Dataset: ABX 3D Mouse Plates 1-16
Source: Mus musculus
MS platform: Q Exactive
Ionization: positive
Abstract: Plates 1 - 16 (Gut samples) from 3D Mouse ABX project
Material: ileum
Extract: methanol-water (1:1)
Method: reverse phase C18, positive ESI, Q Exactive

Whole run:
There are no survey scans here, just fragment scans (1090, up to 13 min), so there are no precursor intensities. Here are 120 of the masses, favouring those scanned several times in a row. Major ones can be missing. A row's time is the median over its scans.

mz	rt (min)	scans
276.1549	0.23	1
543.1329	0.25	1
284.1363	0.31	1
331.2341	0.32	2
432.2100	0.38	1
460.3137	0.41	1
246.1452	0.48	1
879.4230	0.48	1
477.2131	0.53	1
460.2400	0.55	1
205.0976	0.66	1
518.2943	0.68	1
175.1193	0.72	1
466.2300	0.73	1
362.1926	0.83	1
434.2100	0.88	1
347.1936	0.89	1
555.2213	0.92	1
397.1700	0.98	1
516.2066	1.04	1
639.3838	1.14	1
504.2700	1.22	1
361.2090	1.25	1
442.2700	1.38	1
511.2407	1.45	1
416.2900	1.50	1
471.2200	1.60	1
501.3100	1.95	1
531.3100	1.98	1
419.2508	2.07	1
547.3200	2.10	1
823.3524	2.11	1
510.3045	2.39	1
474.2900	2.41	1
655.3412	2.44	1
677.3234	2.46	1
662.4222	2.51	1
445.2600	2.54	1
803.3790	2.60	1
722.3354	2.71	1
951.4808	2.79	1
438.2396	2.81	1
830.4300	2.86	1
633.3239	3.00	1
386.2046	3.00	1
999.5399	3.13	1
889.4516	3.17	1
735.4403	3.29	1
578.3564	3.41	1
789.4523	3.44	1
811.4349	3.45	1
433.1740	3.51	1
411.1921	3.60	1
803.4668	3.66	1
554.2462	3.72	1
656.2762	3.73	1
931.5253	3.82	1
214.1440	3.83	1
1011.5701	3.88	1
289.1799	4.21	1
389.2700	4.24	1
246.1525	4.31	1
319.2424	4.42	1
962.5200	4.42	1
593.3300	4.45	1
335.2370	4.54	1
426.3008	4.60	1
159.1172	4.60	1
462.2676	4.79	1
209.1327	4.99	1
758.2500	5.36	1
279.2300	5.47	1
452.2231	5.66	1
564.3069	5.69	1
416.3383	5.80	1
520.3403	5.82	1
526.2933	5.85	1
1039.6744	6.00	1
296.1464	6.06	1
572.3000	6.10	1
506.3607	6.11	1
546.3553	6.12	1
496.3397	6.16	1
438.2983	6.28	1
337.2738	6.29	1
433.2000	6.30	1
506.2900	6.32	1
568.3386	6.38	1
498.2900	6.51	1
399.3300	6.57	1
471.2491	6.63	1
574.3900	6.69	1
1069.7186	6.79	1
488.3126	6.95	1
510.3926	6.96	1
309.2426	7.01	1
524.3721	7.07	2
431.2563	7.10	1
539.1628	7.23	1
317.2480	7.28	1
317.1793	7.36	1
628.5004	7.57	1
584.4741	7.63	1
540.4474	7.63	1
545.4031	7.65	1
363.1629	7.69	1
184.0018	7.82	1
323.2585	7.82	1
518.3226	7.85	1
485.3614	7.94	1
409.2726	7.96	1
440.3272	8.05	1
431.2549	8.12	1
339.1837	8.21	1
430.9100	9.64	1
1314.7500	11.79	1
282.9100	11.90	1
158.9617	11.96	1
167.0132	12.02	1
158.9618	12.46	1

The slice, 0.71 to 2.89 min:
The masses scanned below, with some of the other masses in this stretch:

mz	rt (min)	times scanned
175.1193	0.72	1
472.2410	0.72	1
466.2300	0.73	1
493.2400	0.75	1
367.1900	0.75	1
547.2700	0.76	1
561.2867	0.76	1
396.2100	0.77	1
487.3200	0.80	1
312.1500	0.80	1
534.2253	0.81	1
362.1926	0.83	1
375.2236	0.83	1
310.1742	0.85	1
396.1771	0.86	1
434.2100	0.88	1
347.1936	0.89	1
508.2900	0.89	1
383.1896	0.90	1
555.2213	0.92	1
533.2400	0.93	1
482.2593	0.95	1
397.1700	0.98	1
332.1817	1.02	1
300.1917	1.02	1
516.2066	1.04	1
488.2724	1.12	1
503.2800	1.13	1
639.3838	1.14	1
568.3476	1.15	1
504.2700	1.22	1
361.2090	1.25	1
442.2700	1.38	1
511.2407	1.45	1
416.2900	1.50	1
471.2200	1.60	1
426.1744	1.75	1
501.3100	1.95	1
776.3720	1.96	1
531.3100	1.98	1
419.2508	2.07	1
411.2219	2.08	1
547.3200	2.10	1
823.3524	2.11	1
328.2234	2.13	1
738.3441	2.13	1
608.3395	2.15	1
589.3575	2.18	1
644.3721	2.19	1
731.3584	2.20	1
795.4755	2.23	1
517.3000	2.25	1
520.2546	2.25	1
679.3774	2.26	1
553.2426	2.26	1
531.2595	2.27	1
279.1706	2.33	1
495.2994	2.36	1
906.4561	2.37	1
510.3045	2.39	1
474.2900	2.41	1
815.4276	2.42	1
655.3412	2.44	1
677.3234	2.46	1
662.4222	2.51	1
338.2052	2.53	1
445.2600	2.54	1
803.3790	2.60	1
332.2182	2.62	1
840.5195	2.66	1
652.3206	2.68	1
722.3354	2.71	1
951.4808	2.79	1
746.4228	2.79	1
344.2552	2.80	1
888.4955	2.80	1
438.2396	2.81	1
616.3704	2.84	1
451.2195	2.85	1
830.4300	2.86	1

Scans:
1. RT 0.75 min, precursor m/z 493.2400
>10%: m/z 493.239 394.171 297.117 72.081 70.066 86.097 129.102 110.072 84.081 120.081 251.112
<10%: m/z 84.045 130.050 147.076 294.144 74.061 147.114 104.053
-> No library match. No formula scored well. Fragments with one fitting formula: 110.072 C5H8N3+, 86.097 C5H12N+, 84.081 C5H10N+, 72.081 C4H10N+, 70.066 C4H8N+. Possible markers: 110.072 (histidine immonium), 86.097 (leucine or isoleucine immonium), 84.081 (lysine or pipecolate immonium).

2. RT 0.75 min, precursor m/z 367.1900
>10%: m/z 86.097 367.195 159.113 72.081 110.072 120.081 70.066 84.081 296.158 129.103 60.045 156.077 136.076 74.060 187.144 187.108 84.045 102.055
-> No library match. No formula scored well. Fragments with one fitting formula: 159.113 C7H15N2O2+, 120.081 C8H10N+, 110.072 C5H8N3+, 86.097 C5H12N+, 72.081 C4H10N+. Possible markers: 120.081 (phenylalanine immonium), 110.072 (histidine immonium), 86.097 (leucine or isoleucine immonium).

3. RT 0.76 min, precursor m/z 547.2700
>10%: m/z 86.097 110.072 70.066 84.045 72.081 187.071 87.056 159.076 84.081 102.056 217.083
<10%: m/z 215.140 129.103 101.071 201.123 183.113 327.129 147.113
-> Ion formula probably C22H39N6O10+. This scan alone may not settle the call. Confidence 0.69.

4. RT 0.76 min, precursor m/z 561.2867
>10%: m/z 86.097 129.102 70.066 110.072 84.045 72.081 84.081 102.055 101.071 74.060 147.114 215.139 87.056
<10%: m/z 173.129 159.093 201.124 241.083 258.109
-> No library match. No formula scored well. Fragments with one fitting formula: 110.072 C5H8N3+, 86.097 C5H12N+, 84.045 C4H6NO+, 72.081 C4H10N+, 70.066 C4H8N+. Possible markers: 110.072 (histidine immonium), 86.097 (leucine or isoleucine immonium), 84.045 (glutamate or glutamine fragment).

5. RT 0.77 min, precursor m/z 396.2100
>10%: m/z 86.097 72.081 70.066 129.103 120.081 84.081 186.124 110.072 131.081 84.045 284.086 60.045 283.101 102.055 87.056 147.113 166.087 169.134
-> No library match. No formula scored well. Fragments with one fitting formula: 120.081 C8H10N+, 86.097 C5H12N+, 84.081 C5H10N+, 72.081 C4H10N+, 70.066 C4H8N+. Possible markers: 120.081 (phenylalanine immonium), 86.097 (leucine or isoleucine immonium), 84.081 (lysine or pipecolate immonium).

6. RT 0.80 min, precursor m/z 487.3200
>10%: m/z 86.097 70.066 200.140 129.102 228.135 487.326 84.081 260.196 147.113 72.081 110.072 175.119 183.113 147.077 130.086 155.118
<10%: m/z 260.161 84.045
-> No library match. No formula scored well. Fragments with one fitting formula: 147.113 C6H15N2O2+, 86.097 C5H12N+, 84.081 C5H10N+, 72.081 C4H10N+, 70.066 C4H8N+. Possible markers: 86.097 (leucine or isoleucine immonium), 84.081 (lysine or pipecolate immonium), 70.066 (proline immonium).

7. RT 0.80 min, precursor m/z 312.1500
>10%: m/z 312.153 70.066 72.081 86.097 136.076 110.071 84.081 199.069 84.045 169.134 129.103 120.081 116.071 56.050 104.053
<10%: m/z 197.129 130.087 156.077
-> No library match. No formula scored well. Fragments with one fitting formula: 110.071 C5H8N3+, 86.097 C5H12N+, 84.081 C5H10N+, 72.081 C4H10N+, 70.066 C4H8N+. Possible markers: 110.071 (histidine immonium), 86.097 (leucine or isoleucine immonium), 84.081 (lysine or pipecolate immonium).

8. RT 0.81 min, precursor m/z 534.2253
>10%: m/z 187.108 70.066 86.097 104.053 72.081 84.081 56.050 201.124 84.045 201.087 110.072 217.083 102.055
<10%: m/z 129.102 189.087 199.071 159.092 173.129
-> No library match. No formula scored well. Fragments with one fitting formula: 86.097 C5H12N+, 84.081 C5H10N+, 72.081 C4H10N+, 70.066 C4H8N+, 56.050 C3H6N+. Possible markers: 86.097 (leucine or isoleucine immonium), 70.066 (proline immonium).

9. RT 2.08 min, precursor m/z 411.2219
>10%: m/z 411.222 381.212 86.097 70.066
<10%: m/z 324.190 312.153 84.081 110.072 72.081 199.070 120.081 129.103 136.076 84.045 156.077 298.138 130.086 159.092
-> Assigned product ions: 381.212 C16H30N4NaO5+, 324.190 C14H27N3NaO4+, 312.153 C12H23N3NaO5+, 86.097 C5H12N+, 84.081 C5H10N+, 70.066 C4H8N+. Ion formula probably C17H32N4NaO6+. Confidence 0.65.

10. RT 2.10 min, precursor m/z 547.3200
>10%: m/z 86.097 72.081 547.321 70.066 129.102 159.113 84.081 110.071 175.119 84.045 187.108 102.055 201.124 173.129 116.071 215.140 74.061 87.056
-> Ion formula probably C22H43N8O8+. Another ion of the same compound would help confirm this. Confidence 0.81.

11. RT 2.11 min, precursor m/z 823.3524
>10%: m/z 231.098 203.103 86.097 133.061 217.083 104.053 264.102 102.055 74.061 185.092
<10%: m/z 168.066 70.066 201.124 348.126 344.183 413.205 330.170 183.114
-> Fragments: 203.103 C8H15N2O4+, 133.061 C4H9N2O3+, 104.053 C4H10NS+, 86.097 C5H12N+. C32H55N8O15S+; most likely C32H54N8O15S as [M+H]+. No structure assigned. Confidence 0.89. Likely class: Carboxylic acids and derivatives.

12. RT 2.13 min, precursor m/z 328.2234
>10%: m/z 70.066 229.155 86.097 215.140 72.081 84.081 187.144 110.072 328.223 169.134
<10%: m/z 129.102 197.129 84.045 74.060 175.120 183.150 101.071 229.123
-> [M+H]+ of C16H29N3O4; a weak lead is CCC(C)C(NC(=O)C1CCCN1C(=O)C(N)C(C)C)C(=O)O or something close to it. Confidence 0.52.
Chance of each structure for C16H29N3O4 [M+H]+:
- CCC(C)C(NC(=O)C1CCCN1C(=O)C(N)C(C)C)C(=O)O (0.32)
- Diprotin B, CC(C)CC(NC(=O)C1CCCN1C(=O)C(N)C(C)C)C(=O)O (0.21)
- Ile-Pro-Val, CCC(C)C(N)C(=O)N1CCCC1C(=O)NC(C(=O)O)C(C)C (0.04)
- none of these (0.43)

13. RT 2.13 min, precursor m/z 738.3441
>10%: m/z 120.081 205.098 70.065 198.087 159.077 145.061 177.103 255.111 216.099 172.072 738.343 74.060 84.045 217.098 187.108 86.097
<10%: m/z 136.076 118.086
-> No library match. No formula scored well. Fragments with one fitting formula: 159.077 C6H11N2O3+, 145.061 C5H9N2O3+, 120.081 C8H10N+, 74.060 C3H8NO+, 70.065 C4H8N+. Possible markers: 120.081 (phenylalanine immonium), 70.065 (proline immonium).

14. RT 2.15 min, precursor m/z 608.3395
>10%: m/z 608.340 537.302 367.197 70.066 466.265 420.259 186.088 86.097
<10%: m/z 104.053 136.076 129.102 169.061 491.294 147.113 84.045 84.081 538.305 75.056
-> Fragment formulas: 537.302 C23H42N6NaO7+, 186.088 C7H12N3O3+, 169.061 C7H9N2O3+, 136.076 C8H10NO+, 86.097 C5H12N+, 70.066 C4H8N+. Ion formula probably C26H47N7NaO8+. Confidence 0.71.

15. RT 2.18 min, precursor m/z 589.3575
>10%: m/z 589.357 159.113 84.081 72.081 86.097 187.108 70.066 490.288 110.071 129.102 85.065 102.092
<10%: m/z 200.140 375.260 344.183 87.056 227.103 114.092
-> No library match. No formula scored well. Fragments with one fitting formula: 159.113 C7H15N2O2+, 86.097 C5H12N+, 84.081 C5H10N+, 72.081 C4H10N+, 70.066 C4H8N+. Possible markers: 86.097 (leucine or isoleucine immonium), 84.081 (lysine or pipecolate immonium), 70.066 (proline immonium).

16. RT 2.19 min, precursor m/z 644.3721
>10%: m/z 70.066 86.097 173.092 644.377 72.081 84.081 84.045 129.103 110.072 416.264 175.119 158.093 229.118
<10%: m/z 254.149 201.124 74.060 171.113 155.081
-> C27H50N9O9+; most likely C27H49N9O9 as [M+H]+. No structure assigned. This scan alone may not settle the call. Confidence 0.87.

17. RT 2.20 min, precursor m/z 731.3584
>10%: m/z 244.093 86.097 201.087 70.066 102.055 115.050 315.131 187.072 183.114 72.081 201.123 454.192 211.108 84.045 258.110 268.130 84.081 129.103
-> C30H51N8O13+; most likely C30H50N8O13 as [M+H]+. No structure assigned. Confidence 0.84. Likely class: Polypeptides.

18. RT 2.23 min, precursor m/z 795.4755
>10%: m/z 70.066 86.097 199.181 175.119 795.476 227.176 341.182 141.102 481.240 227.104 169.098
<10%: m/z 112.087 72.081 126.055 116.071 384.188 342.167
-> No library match. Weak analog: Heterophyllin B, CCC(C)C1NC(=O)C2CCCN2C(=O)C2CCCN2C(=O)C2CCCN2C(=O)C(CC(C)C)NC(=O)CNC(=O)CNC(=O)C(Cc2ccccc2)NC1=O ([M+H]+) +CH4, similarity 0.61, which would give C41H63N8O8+. No formula scored well. Fragments with one fitting formula: 169.098 C8H13N2O2+, 141.102 C7H13N2O+, 86.097 C5H12N+, 72.081 C4H10N+, 70.066 C4H8N+. Possible markers: 86.097 (leucine or isoleucine immonium), 70.066 (proline immonium).

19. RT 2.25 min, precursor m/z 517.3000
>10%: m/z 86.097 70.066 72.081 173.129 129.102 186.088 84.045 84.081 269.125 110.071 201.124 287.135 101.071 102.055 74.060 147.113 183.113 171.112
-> C22H41N6O8+; most likely C22H40N6O8 as [M+H]+. No structure assigned. This scan alone may not settle the call. Confidence 0.79.

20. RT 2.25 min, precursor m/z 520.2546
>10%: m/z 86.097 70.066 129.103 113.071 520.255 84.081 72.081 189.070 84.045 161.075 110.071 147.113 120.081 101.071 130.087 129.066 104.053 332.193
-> C20H38N7O7S+; most likely C20H37N7O7S as [M+H]+. No structure assigned. Confidence 0.92. Likely class: Polypeptides. This scan alone may not settle the call.
Chance of each structure for C20H37N7O7S [M+H]+:
- CSCCC(NC(=O)CN)C(=O)NCC(=O)NC(CCC(N)=O)C(=O)NC(CCCCN)C(=O)O (in silico) (0.19)
- none of these (0.81)

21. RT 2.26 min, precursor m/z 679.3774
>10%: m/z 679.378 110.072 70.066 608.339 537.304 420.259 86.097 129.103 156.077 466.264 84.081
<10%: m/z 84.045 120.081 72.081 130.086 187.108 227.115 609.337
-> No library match. No formula scored well. Fragments with one fitting formula: 156.077 C6H10N3O2+, 110.072 C5H8N3+, 86.097 C5H12N+, 84.081 C5H10N+, 70.066 C4H8N+. Possible markers: 110.072 (histidine immonium), 86.097 (leucine or isoleucine immonium), 84.081 (lysine or pipecolate immonium).

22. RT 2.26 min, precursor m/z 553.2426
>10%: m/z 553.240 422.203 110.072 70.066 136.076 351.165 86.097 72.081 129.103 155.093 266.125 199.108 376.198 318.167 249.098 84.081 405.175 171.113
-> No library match. No formula scored well. Fragments with one fitting formula: 136.076 C8H10NO+, 110.072 C5H8N3+, 86.097 C5H12N+, 72.081 C4H10N+, 70.066 C4H8N+. Possible markers: 136.076 (tyrosine immonium), 110.072 (histidine immonium), 86.097 (leucine or isoleucine immonium).

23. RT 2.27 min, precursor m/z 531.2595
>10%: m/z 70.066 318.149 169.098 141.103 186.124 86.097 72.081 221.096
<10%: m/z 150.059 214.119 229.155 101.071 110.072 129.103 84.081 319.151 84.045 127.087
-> Assigned ions: 169.098 C8H13N2O2+, 141.103 C7H13N2O+, 70.066 C4H8N+. Ion formula probably C22H39N6O7S+. Confidence 0.70.
Chance of each structure for C22H38N6O7S [M+H]+:
- CSCCC(NC(=O)C(C)NC(=O)C1CCCN1C(=O)C(NC(=O)C(N)CC(N)=O)C(C)C)C(=O)O (in silico) (0.17)
- none of these (0.83)

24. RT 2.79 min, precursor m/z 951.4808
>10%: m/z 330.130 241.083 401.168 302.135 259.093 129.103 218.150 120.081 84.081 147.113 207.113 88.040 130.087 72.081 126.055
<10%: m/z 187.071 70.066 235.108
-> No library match. No formula scored well. Fragments with one fitting formula: 147.113 C6H15N2O2+, 130.087 C6H12NO2+, 120.081 C8H10N+, 88.040 C3H6NO2+, 84.081 C5H10N+. Possible markers: 120.081 (phenylalanine immonium), 84.081 (lysine or pipecolate immonium).

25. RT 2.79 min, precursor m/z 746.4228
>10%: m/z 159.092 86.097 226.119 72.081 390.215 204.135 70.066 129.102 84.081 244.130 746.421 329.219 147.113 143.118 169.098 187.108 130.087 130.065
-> Fragment formulas: 159.092 C10H11N2+, 86.097 C5H12N+. C35H56N9O9+; most likely C35H55N9O9 as [M+H]+. No structure assigned. Confidence 0.79.

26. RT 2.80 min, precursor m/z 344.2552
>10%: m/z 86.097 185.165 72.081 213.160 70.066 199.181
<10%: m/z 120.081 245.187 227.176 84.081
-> Fragment formulas: 185.165 C10H21N2O+, 86.097 C5H12N+. C17H34N3O4+; most likely C17H33N3O4 as [M+H]+. No structure assigned. Confidence 0.99. Likely class: Polypeptides.
Chance of each structure for C17H33N3O4 [M+H]+:
- Val-Ile-Ile, CCC(C)C(NC(=O)C(NC(=O)C(N)C(C)C)C(C)CC)C(=O)O (0.06)
- Val-Ile-Leu, CCC(C)C(NC(=O)C(N)C(C)C)C(=O)NC(CC(C)C)C(=O)O (0.04)
- Val-Leu-Ile, CCC(C)C(NC(=O)C(CC(C)C)NC(=O)C(N)C(C)C)C(=O)O (0.03)
- none of these (0.87)

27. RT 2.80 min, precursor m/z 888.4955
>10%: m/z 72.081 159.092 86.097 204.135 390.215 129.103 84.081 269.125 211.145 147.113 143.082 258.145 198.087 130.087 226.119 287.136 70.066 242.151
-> Peaks explained: 211.145 C11H19N2O2+, 204.135 C8H18N3O3+, 159.092 C10H11N2+, 86.097 C5H12N+, 84.081 C5H10N+, 72.081 C4H10N+. Ion formula probably C41H66N11O11+. Confidence 0.65.

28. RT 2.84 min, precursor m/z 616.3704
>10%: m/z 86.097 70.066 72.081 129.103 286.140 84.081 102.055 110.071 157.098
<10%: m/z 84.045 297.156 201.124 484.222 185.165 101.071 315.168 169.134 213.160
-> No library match. No formula scored well. Fragments with one fitting formula: 102.055 C4H8NO2+, 86.097 C5H12N+, 84.081 C5H10N+, 72.081 C4H10N+, 70.066 C4H8N+. Possible markers: 70.066 (proline immonium).

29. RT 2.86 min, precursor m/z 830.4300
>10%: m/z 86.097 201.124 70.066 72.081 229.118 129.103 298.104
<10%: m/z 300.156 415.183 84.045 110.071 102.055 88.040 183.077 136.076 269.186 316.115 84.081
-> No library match. No formula scored well. Fragments with one fitting formula: 110.071 C5H8N3+, 86.097 C5H12N+, 84.045 C4H6NO+, 72.081 C4H10N+, 70.066 C4H8N+. Possible markers: 86.097 (leucine or isoleucine immonium), 70.066 (proline immonium).

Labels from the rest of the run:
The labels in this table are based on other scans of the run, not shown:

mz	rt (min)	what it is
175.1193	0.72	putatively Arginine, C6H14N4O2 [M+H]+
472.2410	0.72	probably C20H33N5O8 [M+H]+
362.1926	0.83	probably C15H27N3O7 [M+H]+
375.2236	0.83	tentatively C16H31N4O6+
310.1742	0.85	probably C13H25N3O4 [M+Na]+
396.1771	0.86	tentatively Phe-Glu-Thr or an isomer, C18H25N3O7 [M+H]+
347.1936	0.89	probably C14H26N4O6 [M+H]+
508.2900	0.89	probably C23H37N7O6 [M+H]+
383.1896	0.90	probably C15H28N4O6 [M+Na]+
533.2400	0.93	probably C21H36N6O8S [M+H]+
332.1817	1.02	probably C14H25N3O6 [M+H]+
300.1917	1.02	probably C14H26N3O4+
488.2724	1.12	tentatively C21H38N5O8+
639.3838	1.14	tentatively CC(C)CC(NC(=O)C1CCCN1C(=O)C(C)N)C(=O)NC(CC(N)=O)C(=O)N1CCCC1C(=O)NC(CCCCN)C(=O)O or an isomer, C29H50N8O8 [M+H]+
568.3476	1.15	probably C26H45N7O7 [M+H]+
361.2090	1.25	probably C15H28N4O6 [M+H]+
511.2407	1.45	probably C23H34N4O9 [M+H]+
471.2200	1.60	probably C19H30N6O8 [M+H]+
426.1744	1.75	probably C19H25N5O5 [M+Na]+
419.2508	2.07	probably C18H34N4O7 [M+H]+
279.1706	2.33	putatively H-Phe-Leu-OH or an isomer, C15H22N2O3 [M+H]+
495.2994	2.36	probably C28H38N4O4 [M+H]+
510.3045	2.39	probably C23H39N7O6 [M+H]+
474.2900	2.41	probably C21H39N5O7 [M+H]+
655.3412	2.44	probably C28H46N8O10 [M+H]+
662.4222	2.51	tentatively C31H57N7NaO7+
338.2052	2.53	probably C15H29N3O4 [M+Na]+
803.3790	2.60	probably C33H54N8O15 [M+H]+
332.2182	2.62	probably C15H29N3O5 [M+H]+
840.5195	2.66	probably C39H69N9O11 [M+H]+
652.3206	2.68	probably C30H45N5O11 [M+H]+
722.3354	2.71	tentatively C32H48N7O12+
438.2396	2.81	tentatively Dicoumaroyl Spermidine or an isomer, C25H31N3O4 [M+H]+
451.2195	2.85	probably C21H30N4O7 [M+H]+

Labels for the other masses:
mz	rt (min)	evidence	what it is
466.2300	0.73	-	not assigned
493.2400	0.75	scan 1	not assigned
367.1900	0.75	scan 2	not assigned
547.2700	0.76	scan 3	tentatively C22H39N6O10+
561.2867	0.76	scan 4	not assigned
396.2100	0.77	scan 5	not assigned
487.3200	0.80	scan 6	not assigned
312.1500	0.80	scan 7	not assigned
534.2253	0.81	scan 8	not assigned
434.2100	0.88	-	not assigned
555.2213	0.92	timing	probably [M+Na]+ of the molecule that gives 533.2400 (C21H36N6O8S)
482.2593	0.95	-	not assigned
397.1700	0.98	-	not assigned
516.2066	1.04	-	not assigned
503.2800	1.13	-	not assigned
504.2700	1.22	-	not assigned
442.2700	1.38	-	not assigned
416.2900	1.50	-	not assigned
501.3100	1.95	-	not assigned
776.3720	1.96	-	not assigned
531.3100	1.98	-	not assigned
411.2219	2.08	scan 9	tentatively C17H32N4NaO6+
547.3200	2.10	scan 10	tentatively C22H43N8O8+
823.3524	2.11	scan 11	probably C32H54N8O15S [M+H]+
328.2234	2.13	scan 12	tentatively CCC(C)C(NC(=O)C1CCCN1C(=O)C(N)C(C)C)C(=O)O or an isomer, C16H29N3O4 [M+H]+
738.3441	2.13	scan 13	not assigned
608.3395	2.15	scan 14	tentatively C26H47N7NaO8+
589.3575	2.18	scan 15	not assigned
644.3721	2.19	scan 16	probably C27H49N9O9 [M+H]+
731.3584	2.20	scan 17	probably C30H50N8O13 [M+H]+
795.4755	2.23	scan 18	not assigned
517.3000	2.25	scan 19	probably C22H40N6O8 [M+H]+
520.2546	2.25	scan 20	probably C20H37N7O7S [M+H]+
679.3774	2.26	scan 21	not assigned
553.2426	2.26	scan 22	not assigned
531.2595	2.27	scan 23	tentatively C22H39N6O7S+
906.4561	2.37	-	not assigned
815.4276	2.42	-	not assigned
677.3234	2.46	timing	probably [M+Na]+ of the molecule that gives 655.3412 (C28H46N8O10)
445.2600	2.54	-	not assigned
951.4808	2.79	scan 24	not assigned
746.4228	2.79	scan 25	probably C35H55N9O9 [M+H]+
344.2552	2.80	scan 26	probably C17H33N3O4 [M+H]+
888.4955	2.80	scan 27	tentatively C41H66N11O11+
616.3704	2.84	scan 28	not assigned
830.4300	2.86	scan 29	not assigned

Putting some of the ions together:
- At 0.93 min, 2 masses probably come from one molecule, C21H36N6O8S: 533.2400 [M+H]+ and 555.2213 [M+Na]+.
- At 2.44 min, 2 masses probably come from one molecule, C28H46N8O10: 655.3412 [M+H]+ and 677.3234 [M+Na]+.